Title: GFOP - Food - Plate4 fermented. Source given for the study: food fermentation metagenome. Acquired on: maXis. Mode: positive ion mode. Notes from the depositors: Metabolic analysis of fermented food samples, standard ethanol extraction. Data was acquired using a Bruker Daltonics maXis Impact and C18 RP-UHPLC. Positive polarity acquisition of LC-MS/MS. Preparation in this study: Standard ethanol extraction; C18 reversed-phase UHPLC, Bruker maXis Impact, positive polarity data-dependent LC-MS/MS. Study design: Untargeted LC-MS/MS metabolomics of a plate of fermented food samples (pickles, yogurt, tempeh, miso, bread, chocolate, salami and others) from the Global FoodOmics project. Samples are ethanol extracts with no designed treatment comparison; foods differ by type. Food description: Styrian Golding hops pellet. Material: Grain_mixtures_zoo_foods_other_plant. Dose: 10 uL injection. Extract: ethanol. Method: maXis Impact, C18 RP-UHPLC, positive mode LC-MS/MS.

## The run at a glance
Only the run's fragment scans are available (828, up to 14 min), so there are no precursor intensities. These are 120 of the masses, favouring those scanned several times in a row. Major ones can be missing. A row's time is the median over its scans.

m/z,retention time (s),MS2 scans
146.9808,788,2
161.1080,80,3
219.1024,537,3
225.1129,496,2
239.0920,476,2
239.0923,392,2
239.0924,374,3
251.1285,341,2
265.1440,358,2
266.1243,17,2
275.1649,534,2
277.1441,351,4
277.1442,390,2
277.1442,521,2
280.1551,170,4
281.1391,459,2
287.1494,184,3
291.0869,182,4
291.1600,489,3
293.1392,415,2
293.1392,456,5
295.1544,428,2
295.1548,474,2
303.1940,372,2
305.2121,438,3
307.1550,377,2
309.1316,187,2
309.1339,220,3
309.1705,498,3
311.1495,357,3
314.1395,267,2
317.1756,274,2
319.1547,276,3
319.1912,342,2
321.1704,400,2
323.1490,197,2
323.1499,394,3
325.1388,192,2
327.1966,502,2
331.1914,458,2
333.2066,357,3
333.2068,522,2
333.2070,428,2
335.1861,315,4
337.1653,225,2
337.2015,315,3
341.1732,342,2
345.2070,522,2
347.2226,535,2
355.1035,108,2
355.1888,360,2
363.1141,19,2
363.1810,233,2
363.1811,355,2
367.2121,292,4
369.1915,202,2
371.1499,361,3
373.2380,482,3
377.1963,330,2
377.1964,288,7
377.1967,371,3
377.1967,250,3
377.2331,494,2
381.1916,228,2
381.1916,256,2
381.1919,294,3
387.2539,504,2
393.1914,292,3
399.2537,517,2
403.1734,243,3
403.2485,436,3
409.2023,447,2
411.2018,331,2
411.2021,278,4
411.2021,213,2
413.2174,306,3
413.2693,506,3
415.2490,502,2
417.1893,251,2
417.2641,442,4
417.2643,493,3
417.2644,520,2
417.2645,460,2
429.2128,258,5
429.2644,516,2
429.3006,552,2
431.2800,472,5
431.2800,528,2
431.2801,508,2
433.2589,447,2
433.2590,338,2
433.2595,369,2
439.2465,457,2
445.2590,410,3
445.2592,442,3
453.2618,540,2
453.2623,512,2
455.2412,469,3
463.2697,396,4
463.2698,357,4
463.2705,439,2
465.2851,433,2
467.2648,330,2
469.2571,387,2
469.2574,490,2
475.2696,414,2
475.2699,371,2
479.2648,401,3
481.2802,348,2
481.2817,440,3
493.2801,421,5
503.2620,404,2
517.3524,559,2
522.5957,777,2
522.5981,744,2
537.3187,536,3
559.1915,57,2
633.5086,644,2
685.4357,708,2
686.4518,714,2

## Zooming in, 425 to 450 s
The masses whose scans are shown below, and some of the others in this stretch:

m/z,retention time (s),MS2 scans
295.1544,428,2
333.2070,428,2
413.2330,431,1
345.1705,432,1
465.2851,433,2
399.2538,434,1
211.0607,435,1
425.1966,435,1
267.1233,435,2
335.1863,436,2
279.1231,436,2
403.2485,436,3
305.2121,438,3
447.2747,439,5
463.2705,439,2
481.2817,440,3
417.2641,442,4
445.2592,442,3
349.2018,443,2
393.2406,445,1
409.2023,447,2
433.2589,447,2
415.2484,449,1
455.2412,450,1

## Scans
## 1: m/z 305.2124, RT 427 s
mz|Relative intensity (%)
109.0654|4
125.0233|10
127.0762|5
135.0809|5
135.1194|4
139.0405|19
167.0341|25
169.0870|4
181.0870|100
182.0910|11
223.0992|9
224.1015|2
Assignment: Ion C19H29O3+, likely [M+H]+ of C19H28O3; structure open. (p = 0.84).
Annotated peaks: m/z 109.0654 C7H9O+; m/z 125.0233 C6H5O3+; m/z 127.0762 C7H11O2+; m/z 135.0809 C9H11O+; m/z 139.0405 C7H7O3+; m/z 181.0870 C10H13O3+

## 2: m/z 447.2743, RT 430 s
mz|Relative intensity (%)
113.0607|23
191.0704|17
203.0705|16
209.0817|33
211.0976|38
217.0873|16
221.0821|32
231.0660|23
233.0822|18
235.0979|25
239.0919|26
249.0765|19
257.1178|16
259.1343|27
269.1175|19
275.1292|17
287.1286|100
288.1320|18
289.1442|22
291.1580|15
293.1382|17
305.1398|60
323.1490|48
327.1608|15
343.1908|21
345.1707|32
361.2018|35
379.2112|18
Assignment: Tentative composition C26H39O6+. (p = 0.62).
Annotated peaks: m/z 113.0607 C6H9O2+; m/z 191.0704 C11H11O3+; m/z 203.0705 C12H11O3+; m/z 209.0817 C11H13O4+; m/z 211.0976 C11H15O4+; m/z 217.0873 C13H13O3+; m/z 221.0821 C12H13O4+; m/z 231.0660 C13H11O4+; m/z 233.0822 C13H13O4+; m/z 235.0979 C13H15O4+; m/z 239.0919 C12H15O5+; m/z 249.0765 C13H13O5+; m/z 257.1178 C16H17O3+; m/z 259.1343 C16H19O3+; m/z 275.1292 C16H19O4+; m/z 287.1286 C17H19O4+; m/z 289.1442 C17H21O4+; m/z 305.1398 C17H21O5+; m/z 323.1490 C17H23O6+; m/z 343.1908 C21H27O4+; m/z 345.1707 C20H25O5+; m/z 361.2018 C21H29O5+ loss of C5H10O

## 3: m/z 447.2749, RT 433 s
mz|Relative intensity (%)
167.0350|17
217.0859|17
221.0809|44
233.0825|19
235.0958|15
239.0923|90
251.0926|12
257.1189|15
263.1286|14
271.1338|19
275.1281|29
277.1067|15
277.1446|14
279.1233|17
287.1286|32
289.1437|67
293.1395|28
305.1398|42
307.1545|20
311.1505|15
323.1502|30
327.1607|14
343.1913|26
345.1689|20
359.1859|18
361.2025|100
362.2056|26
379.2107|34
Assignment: Composition C26H39O6+; not identified further. (p = 0.90).
Annotated peaks: m/z 167.0350 C8H7O4+; m/z 217.0859 C13H13O3+; m/z 221.0809 C12H13O4+; m/z 233.0825 C13H13O4+; m/z 239.0923 C12H15O5+; m/z 251.0926 C13H15O5+; m/z 257.1189 C16H17O3+; m/z 263.1286 C15H19O4+; m/z 271.1338 C17H19O3+; m/z 275.1281 C16H19O4+; m/z 277.1446 C16H21O4+; m/z 279.1233 C15H19O5+; m/z 287.1286 C17H19O4+; m/z 289.1437 C17H21O4+; m/z 293.1395 C16H21O5+; m/z 305.1398 C17H21O5+; m/z 307.1545 C17H23O5+; m/z 311.1505 C16H23O6+; m/z 323.1502 C17H23O6+; m/z 343.1913 C21H27O4+; m/z 359.1859 C21H27O5+ loss of C5H12O; m/z 361.2025 C21H29O5+ loss of C5H10O

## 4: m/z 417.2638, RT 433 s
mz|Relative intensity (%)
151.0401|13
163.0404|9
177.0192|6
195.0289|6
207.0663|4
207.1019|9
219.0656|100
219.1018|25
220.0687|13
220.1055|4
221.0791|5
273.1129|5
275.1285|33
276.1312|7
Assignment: Ion C25H37O5+, likely [M+H]+ of C25H36O5; structure open. (p = 0.84).
Annotated peaks: m/z 151.0401 C8H7O3+; m/z 163.0404 C9H7O3+; m/z 177.0192 C9H5O4+; m/z 195.0289 C9H7O5+; m/z 207.1019 C12H15O3+; m/z 219.0656 C12H11O4+; m/z 219.1018 C13H15O3+; m/z 273.1129 C16H17O4+; m/z 275.1285 C16H19O4+

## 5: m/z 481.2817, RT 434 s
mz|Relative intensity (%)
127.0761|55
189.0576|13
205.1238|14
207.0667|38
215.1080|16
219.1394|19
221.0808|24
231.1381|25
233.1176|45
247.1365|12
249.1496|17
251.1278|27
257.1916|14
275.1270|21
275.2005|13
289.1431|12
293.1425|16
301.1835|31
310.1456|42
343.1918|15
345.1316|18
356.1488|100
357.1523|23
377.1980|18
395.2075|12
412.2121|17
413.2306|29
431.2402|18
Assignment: Tentative composition C26H41O8+. Another ion of the same compound would help confirm this. (p = 0.71).
Annotated peaks: m/z 127.0761 C7H11O2+; m/z 205.1238 C13H17O2+; m/z 207.0667 C11H11O4+; m/z 215.1080 C14H15O2+; m/z 219.1394 C14H19O2+; m/z 221.0808 C12H13O4+; m/z 231.1381 C15H19O2+; m/z 233.1176 C14H17O3+; m/z 249.1496 C15H21O3+; m/z 251.1278 C14H19O4+; m/z 257.1916 C18H25O+; m/z 275.2005 C18H27O2+; m/z 356.1488 C17H24O8+•; m/z 377.1980 C21H29O6+; m/z 395.2075 C21H31O7+ loss of C5H10O; m/z 412.2121 C21H32O8+•

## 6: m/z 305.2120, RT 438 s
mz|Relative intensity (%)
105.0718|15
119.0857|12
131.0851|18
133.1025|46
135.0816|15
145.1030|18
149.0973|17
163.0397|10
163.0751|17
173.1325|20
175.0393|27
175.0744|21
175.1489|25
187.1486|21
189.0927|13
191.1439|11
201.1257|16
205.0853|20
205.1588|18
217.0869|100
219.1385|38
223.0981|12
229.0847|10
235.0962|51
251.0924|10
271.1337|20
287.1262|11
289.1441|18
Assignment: Tentative composition C19H29O3+.

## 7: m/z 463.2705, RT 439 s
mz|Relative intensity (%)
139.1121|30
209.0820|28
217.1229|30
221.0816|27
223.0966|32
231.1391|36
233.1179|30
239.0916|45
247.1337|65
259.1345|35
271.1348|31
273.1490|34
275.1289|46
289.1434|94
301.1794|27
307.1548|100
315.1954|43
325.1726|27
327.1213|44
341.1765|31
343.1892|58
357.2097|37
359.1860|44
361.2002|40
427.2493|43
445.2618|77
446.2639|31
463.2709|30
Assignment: Ion C26H39O7+, likely [M+H]+ of C26H38O7; structure open. (p = 0.97).
Annotated peaks: m/z 139.1121 C9H15O+; m/z 209.0820 C11H13O4+; m/z 217.1229 C14H17O2+; m/z 221.0816 C12H13O4+; m/z 223.0966 C12H15O4+; m/z 231.1391 C15H19O2+; m/z 233.1179 C14H17O3+; m/z 239.0916 C12H15O5+; m/z 247.1337 C15H19O3+; m/z 259.1345 C16H19O3+; m/z 271.1348 C17H19O3+; m/z 273.1490 C17H21O3+; m/z 275.1289 C16H19O4+; m/z 289.1434 C17H21O4+; m/z 307.1548 C17H23O5+; m/z 315.1954 C20H27O3+; m/z 357.2097 C22H29O4+; m/z 359.1860 C21H27O5+; m/z 427.2493 C26H35O5+ loss of 2 H2O; m/z 445.2618 C26H37O6+ loss of H2O; m/z 463.2709 C26H39O7+ (precursor)

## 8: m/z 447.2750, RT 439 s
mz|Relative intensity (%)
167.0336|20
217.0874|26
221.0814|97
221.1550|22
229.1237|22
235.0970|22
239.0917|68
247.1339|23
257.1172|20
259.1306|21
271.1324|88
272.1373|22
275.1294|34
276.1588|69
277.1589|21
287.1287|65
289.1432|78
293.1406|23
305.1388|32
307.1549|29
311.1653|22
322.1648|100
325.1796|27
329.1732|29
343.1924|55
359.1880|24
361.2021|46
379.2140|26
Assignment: Tentative composition C26H39O6+. (p = 0.82).
Annotated peaks: m/z 217.0874 C13H13O3+; m/z 221.0814 C12H13O4+; m/z 221.1550 C14H21O2+; m/z 229.1237 C15H17O2+; m/z 235.0970 C13H15O4+; m/z 239.0917 C12H15O5+; m/z 247.1339 C15H19O3+; m/z 257.1172 C16H17O3+; m/z 275.1294 C16H19O4+; m/z 287.1287 C17H19O4+; m/z 293.1406 C16H21O5+; m/z 305.1388 C17H21O5+; m/z 307.1549 C17H23O5+; m/z 343.1924 C21H27O4+; m/z 359.1880 C21H27O5+ loss of C5H12O; m/z 361.2021 C21H29O5+ loss of C5H10O; m/z 379.2140 C21H31O6+ loss of C5H8

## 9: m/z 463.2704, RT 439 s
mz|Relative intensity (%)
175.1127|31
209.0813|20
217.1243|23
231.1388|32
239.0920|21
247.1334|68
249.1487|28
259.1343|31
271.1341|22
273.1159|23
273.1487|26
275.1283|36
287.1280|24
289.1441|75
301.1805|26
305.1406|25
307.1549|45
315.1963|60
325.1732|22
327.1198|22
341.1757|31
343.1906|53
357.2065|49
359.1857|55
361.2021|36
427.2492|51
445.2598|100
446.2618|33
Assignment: Composition C26H39O7+; not identified further. (p = 1.00).
Annotated peaks: m/z 175.1127 C12H15O+; m/z 209.0813 C11H13O4+; m/z 217.1243 C14H17O2+; m/z 231.1388 C15H19O2+; m/z 239.0920 C12H15O5+; m/z 247.1334 C15H19O3+; m/z 249.1487 C15H21O3+; m/z 259.1343 C16H19O3+; m/z 271.1341 C17H19O3+; m/z 273.1487 C17H21O3+; m/z 275.1283 C16H19O4+; m/z 287.1280 C17H19O4+; m/z 289.1441 C17H21O4+; m/z 301.1805 C19H25O3+; m/z 305.1406 C17H21O5+; m/z 307.1549 C17H23O5+; m/z 315.1963 C20H27O3+; m/z 343.1906 C21H27O4+; m/z 357.2065 C22H29O4+; m/z 359.1857 C21H27O5+; m/z 361.2021 C21H29O5+; m/z 427.2492 C26H35O5+ loss of 2 H2O; m/z 445.2598 C26H37O6+ loss of H2O

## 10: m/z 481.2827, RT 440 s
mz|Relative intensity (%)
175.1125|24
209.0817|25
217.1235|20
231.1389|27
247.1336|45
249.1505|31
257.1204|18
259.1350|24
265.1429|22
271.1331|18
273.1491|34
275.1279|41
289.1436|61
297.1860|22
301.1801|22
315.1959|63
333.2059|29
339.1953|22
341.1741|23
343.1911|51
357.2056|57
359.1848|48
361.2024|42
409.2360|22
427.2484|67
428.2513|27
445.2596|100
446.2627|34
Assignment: Formula candidates: C27H37N4O4+, score 0.17.

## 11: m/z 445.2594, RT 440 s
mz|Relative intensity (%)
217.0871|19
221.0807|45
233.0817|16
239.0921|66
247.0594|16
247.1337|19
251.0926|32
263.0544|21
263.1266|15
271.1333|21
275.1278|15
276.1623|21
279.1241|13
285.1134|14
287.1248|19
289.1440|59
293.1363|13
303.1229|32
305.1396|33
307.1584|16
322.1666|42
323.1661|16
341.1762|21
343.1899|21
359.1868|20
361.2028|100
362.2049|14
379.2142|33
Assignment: Elutes with scan 7, and the two masses fit one molecule, C26H38O7, as [M+H]+ there and [M+H-H2O]+ here. That would make the ion C26H37O6+.
Annotated peaks: m/z 217.0871 C13H13O3+; m/z 233.0817 C13H13O4+; m/z 239.0921 C12H15O5+; m/z 247.1337 C15H19O3+; m/z 251.0926 C13H15O5+; m/z 271.1333 C17H19O3+; m/z 275.1278 C16H19O4+; m/z 279.1241 C15H19O5+; m/z 285.1134 C17H17O4+; m/z 289.1440 C17H21O4+; m/z 303.1229 C17H19O5+; m/z 305.1396 C17H21O5+; m/z 341.1762 C21H25O4+; m/z 359.1868 C21H27O5+ loss of C5H10O; m/z 361.2028 C21H29O5+ loss of C5H8O; m/z 379.2142 C21H31O6+ loss of C5H6
Ranked candidates for C26H36O6 [M+H]+: CCCCC(O)c1cc(=O)oc2c(C(=O)C(C)CC)c(OC)c(CC=C(C)C)c(OC)c12, p=0.12; not listed, p=0.88

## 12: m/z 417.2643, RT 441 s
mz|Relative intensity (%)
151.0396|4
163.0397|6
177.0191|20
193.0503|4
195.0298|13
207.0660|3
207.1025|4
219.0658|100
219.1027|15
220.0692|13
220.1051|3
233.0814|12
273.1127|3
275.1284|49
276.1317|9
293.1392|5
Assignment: Ion C25H37O5+, likely [M+H]+ of C25H36O5; structure open. (p = 0.86).
Annotated peaks: m/z 163.0397 C9H7O3+; m/z 177.0191 C9H5O4+; m/z 195.0298 C9H7O5+; m/z 207.1025 C12H15O3+; m/z 219.0658 C12H11O4+; m/z 219.1027 C13H15O3+; m/z 233.0814 C13H13O4+; m/z 275.1284 C16H19O4+; m/z 293.1392 C16H21O5+

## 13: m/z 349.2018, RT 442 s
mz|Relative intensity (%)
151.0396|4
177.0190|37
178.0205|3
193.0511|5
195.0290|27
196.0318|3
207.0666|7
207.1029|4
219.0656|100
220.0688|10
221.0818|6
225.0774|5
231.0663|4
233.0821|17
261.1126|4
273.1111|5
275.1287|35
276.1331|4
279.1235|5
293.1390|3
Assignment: Ion C20H29O5+, likely [M+H]+ of C20H28O5; structure open. (p = 0.97).
Annotated peaks: m/z 177.0190 C9H5O4+; m/z 193.0511 C10H9O4+; m/z 195.0290 C9H7O5+; m/z 207.0666 C11H11O4+; m/z 219.0656 C12H11O4+; m/z 221.0818 C12H13O4+; m/z 225.0774 C11H13O5+; m/z 233.0821 C13H13O4+; m/z 275.1287 C16H19O4+ loss of C4H10O; m/z 279.1235 C15H19O5+ loss of C5H10
Ranked candidates for C20H28O5 [M+H]+: CC(C)=CCc1c(O)c(CC=C(C)C)c(O)c(C(=O)CC(C)O)c1O (in silico), p=0.09; CC(C)=CCc1c(O)c2c(c(C(=O)C(C)C)c1O)OC(C(C)(C)O)C2, p=0.04; not listed, p=0.87

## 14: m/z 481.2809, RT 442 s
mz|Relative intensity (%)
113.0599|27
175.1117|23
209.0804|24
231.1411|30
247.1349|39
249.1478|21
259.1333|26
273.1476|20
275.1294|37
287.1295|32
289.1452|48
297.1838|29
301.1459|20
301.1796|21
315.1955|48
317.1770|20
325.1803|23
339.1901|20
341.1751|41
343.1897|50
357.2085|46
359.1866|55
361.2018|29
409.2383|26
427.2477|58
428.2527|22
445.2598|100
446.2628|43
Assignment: Composition C26H41O8+; not identified further. Another ion of the same compound would help confirm this.

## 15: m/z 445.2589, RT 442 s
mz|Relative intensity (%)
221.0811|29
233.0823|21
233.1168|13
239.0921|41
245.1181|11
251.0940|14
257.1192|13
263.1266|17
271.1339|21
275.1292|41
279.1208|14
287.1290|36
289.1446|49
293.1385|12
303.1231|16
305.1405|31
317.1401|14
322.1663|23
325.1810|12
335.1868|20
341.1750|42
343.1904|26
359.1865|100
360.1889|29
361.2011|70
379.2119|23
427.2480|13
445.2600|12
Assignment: Elutes with scan 7, and together they fit one molecule, C26H38O7, as [M+H]+ there and [M+H-H2O]+ here. The ion is then C26H37O6+.
Annotated peaks: m/z 221.0811 C12H13O4+; m/z 233.0823 C13H13O4+; m/z 239.0921 C12H15O5+; m/z 245.1181 C15H17O3+; m/z 257.1192 C16H17O3+; m/z 271.1339 C17H19O3+; m/z 275.1292 C16H19O4+; m/z 287.1290 C17H19O4+; m/z 289.1446 C17H21O4+; m/z 293.1385 C16H21O5+; m/z 303.1231 C17H19O5+; m/z 305.1405 C17H21O5+; m/z 317.1401 C18H21O5+; m/z 325.1810 C21H25O3+; m/z 335.1868 C19H27O5+; m/z 341.1750 C21H25O4+; m/z 343.1904 C21H27O4+; m/z 359.1865 C21H27O5+ loss of C5H10O; m/z 361.2011 C21H29O5+ loss of C5H8O; m/z 379.2119 C21H31O6+ loss of C5H6; m/z 427.2480 C26H35O5+ loss of H2O; m/z 445.2600 C26H37O6+ (precursor)

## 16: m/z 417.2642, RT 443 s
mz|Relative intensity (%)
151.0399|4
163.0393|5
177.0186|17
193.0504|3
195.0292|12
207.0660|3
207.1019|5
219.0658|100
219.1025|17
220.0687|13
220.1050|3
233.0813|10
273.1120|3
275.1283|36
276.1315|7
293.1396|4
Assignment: Ion C25H37O5+, likely [M+H]+ of C25H36O5; structure open. (p = 0.86).
Annotated peaks: m/z 151.0399 C8H7O3+; m/z 163.0393 C9H7O3+; m/z 177.0186 C9H5O4+; m/z 195.0292 C9H7O5+; m/z 207.1019 C12H15O3+; m/z 219.0658 C12H11O4+; m/z 219.1025 C13H15O3+; m/z 233.0813 C13H13O4+; m/z 275.1283 C16H19O4+; m/z 293.1396 C16H21O5+

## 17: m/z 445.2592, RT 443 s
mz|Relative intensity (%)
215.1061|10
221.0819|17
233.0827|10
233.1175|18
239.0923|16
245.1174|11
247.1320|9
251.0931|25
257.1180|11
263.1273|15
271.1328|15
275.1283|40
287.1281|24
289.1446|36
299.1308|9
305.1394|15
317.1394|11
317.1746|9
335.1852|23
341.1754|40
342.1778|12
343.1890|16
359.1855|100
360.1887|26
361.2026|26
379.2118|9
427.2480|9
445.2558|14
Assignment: Comes out with scan 7, and the two masses fit one molecule, C26H38O7, as [M+H]+ there and [M+H-H2O]+ here. That would make the ion C26H37O6+.
Annotated peaks: m/z 221.0819 C12H13O4+; m/z 233.0827 C13H13O4+; m/z 233.1175 C14H17O3+; m/z 239.0923 C12H15O5+; m/z 245.1174 C15H17O3+; m/z 251.0931 C13H15O5+; m/z 257.1180 C16H17O3+; m/z 271.1328 C17H19O3+; m/z 275.1283 C16H19O4+; m/z 287.1281 C17H19O4+; m/z 289.1446 C17H21O4+; m/z 299.1308 C18H19O4+; m/z 305.1394 C17H21O5+; m/z 317.1394 C18H21O5+; m/z 317.1746 C19H25O4+; m/z 335.1852 C19H27O5+; m/z 341.1754 C21H25O4+; m/z 359.1855 C21H27O5+ loss of C5H10O; m/z 361.2026 C21H29O5+ loss of C5H8O; m/z 379.2118 C21H31O6+ loss of C5H6; m/z 427.2480 C26H35O5+ loss of H2O; m/z 445.2558 C26H37O6+ (precursor)

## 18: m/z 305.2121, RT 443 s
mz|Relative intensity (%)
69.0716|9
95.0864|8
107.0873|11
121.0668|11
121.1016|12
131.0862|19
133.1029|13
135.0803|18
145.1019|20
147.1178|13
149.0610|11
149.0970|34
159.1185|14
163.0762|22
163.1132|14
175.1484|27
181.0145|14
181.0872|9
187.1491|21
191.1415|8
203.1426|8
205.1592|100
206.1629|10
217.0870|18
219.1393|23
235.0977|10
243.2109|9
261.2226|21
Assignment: Composition C19H29O3+; not identified further. (p = 0.99).
Annotated peaks: m/z 95.0864 C7H11+; m/z 121.1016 C9H13+; m/z 131.0862 C10H11+; m/z 135.0803 C9H11O+; m/z 145.1019 C11H13+; m/z 147.1178 C11H15+; m/z 149.0610 C9H9O2+; m/z 149.0970 C10H13O+; m/z 159.1185 C12H15+; m/z 163.0762 C10H11O2+; m/z 163.1132 C11H15O+; m/z 175.1484 C13H19+; m/z 181.0872 C10H13O3+; m/z 187.1491 C14H19+; m/z 205.1592 C14H21O+; m/z 219.1393 C14H19O2+ loss of C5H10O; m/z 243.2109 C18H27+ loss of CH2O3; m/z 261.2226 C18H29O+ loss of CO2

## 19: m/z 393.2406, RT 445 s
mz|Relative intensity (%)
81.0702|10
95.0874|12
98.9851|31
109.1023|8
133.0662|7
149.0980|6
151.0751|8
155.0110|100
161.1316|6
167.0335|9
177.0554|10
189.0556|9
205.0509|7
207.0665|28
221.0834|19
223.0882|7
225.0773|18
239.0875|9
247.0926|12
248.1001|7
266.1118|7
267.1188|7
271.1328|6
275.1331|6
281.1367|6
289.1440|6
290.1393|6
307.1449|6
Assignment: Tentative composition C19H38O6P+. (p = 0.58).
Annotated peaks: m/z 81.0702 C6H9+; m/z 98.9851 H4O4P+; m/z 109.1023 C8H13+; m/z 133.0662 C9H9O+; m/z 151.0751 C9H11O2+; m/z 155.0110 C3H8O5P+; m/z 177.0554 C10H9O3+; m/z 271.1328 C10H24O6P+
Ranked candidates for C19H37O6P [M+H]+: CPA(16:0/0:0), CCCCCCCCCCCCCCCC(=O)OCC1COP(=O)(O)O1, p=0.44; not listed, p=0.56

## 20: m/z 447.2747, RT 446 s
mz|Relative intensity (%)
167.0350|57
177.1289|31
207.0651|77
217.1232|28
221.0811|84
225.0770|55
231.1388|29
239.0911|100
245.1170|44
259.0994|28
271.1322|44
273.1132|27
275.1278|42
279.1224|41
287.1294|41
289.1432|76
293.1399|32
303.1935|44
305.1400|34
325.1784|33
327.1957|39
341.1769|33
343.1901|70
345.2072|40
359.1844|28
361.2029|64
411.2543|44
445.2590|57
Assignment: Composition C26H39O6+; not identified further. (p = 0.92).
Annotated peaks: m/z 167.0350 C8H7O4+; m/z 177.1289 C12H17O+; m/z 207.0651 C11H11O4+; m/z 217.1232 C14H17O2+; m/z 221.0811 C12H13O4+; m/z 225.0770 C11H13O5+; m/z 231.1388 C15H19O2+; m/z 273.1132 C16H17O4+; m/z 275.1278 C16H19O4+; m/z 287.1294 C17H19O4+; m/z 293.1399 C16H21O5+; m/z 305.1400 C17H21O5+; m/z 327.1957 C21H27O3+; m/z 345.2072 C21H29O4+; m/z 361.2029 C21H29O5+ loss of C5H10O; m/z 411.2543 C26H35O4+ loss of 2 H2O

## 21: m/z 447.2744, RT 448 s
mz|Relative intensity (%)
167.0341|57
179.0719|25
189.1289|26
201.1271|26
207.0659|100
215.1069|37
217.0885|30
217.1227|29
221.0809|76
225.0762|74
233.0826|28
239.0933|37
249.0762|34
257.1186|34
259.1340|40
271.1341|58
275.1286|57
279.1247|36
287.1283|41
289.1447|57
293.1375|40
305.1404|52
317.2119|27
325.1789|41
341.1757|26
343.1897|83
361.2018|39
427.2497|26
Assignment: Composition C26H39O6+; not identified further. (p = 0.92).
Annotated peaks: m/z 167.0341 C8H7O4+; m/z 179.0719 C10H11O3+; m/z 189.1289 C13H17O+; m/z 207.0659 C11H11O4+; m/z 215.1069 C14H15O2+; m/z 217.1227 C14H17O2+; m/z 221.0809 C12H13O4+; m/z 225.0762 C11H13O5+; m/z 233.0826 C13H13O4+; m/z 239.0933 C12H15O5+; m/z 249.0762 C13H13O5+; m/z 257.1186 C16H17O3+; m/z 259.1340 C16H19O3+; m/z 271.1341 C17H19O3+; m/z 275.1286 C16H19O4+; m/z 279.1247 C15H19O5+; m/z 287.1283 C17H19O4+; m/z 289.1447 C17H21O4+; m/z 305.1404 C17H21O5+; m/z 317.2119 C20H29O3+; m/z 361.2018 C21H29O5+ loss of C5H10O

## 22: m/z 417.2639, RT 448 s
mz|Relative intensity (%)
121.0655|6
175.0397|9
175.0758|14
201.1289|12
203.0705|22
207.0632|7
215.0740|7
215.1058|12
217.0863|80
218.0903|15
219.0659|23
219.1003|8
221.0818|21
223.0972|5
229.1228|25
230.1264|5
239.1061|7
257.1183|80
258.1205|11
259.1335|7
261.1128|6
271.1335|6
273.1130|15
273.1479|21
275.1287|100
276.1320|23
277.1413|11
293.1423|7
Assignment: Ion C25H37O5+, likely [M+H]+ of C25H36O5; structure open. (p = 0.94).
Annotated peaks: m/z 121.0655 C8H9O+; m/z 175.0397 C10H7O3+; m/z 175.0758 C11H11O2+; m/z 201.1289 C14H17O+; m/z 203.0705 C12H11O3+; m/z 217.0863 C13H13O3+; m/z 219.0659 C12H11O4+; m/z 221.0818 C12H13O4+; m/z 223.0972 C12H15O4+; m/z 229.1228 C15H17O2+; m/z 257.1183 C16H17O3+; m/z 259.1335 C16H19O3+; m/z 261.1128 C15H17O4+; m/z 271.1335 C17H19O3+; m/z 273.1130 C16H17O4+; m/z 275.1287 C16H19O4+
Ranked candidates for C25H36O5 [M+H]+: Colupox a, CC(C)=CCC1(CC=C(C)C)C(=O)C(C(=O)C(C)C)=C2OC(C(C)(C)O)CC2=C1O, p=0.15; not listed, p=0.85

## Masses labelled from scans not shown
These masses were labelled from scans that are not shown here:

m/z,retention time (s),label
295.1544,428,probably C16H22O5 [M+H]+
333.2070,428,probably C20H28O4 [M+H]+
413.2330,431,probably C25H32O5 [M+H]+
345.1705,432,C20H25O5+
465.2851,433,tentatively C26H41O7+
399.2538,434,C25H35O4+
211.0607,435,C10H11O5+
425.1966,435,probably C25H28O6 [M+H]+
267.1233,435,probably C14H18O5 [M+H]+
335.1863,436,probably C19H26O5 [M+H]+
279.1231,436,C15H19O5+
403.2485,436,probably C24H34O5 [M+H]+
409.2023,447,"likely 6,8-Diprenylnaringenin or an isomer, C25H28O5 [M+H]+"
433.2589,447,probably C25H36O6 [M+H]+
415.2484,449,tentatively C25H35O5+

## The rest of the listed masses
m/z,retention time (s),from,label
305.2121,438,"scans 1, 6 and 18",probably C19H28O3 [M+H]+
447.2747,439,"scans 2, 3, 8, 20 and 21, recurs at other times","tentatively C26H39O6+ (perhaps background, or a peak's tail)"
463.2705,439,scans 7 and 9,probably C26H38O7 [M+H]+
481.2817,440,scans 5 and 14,tentatively C26H41O8+
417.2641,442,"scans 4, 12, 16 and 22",probably C25H36O5 [M+H]+
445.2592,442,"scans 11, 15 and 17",tentatively C26H37O6+
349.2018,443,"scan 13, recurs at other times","probably C20H28O5 [M+H]+ (perhaps background, or a peak's tail)"
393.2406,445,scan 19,tentatively C19H38O6P+
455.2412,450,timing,probably [M+Na]+ of the molecule that gives 433.2589 (C25H36O6)

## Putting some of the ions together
- At 447 s, 2 masses probably come from one molecule, C25H36O6: 433.2589 [M+H]+ and 455.2412 [M+Na]+.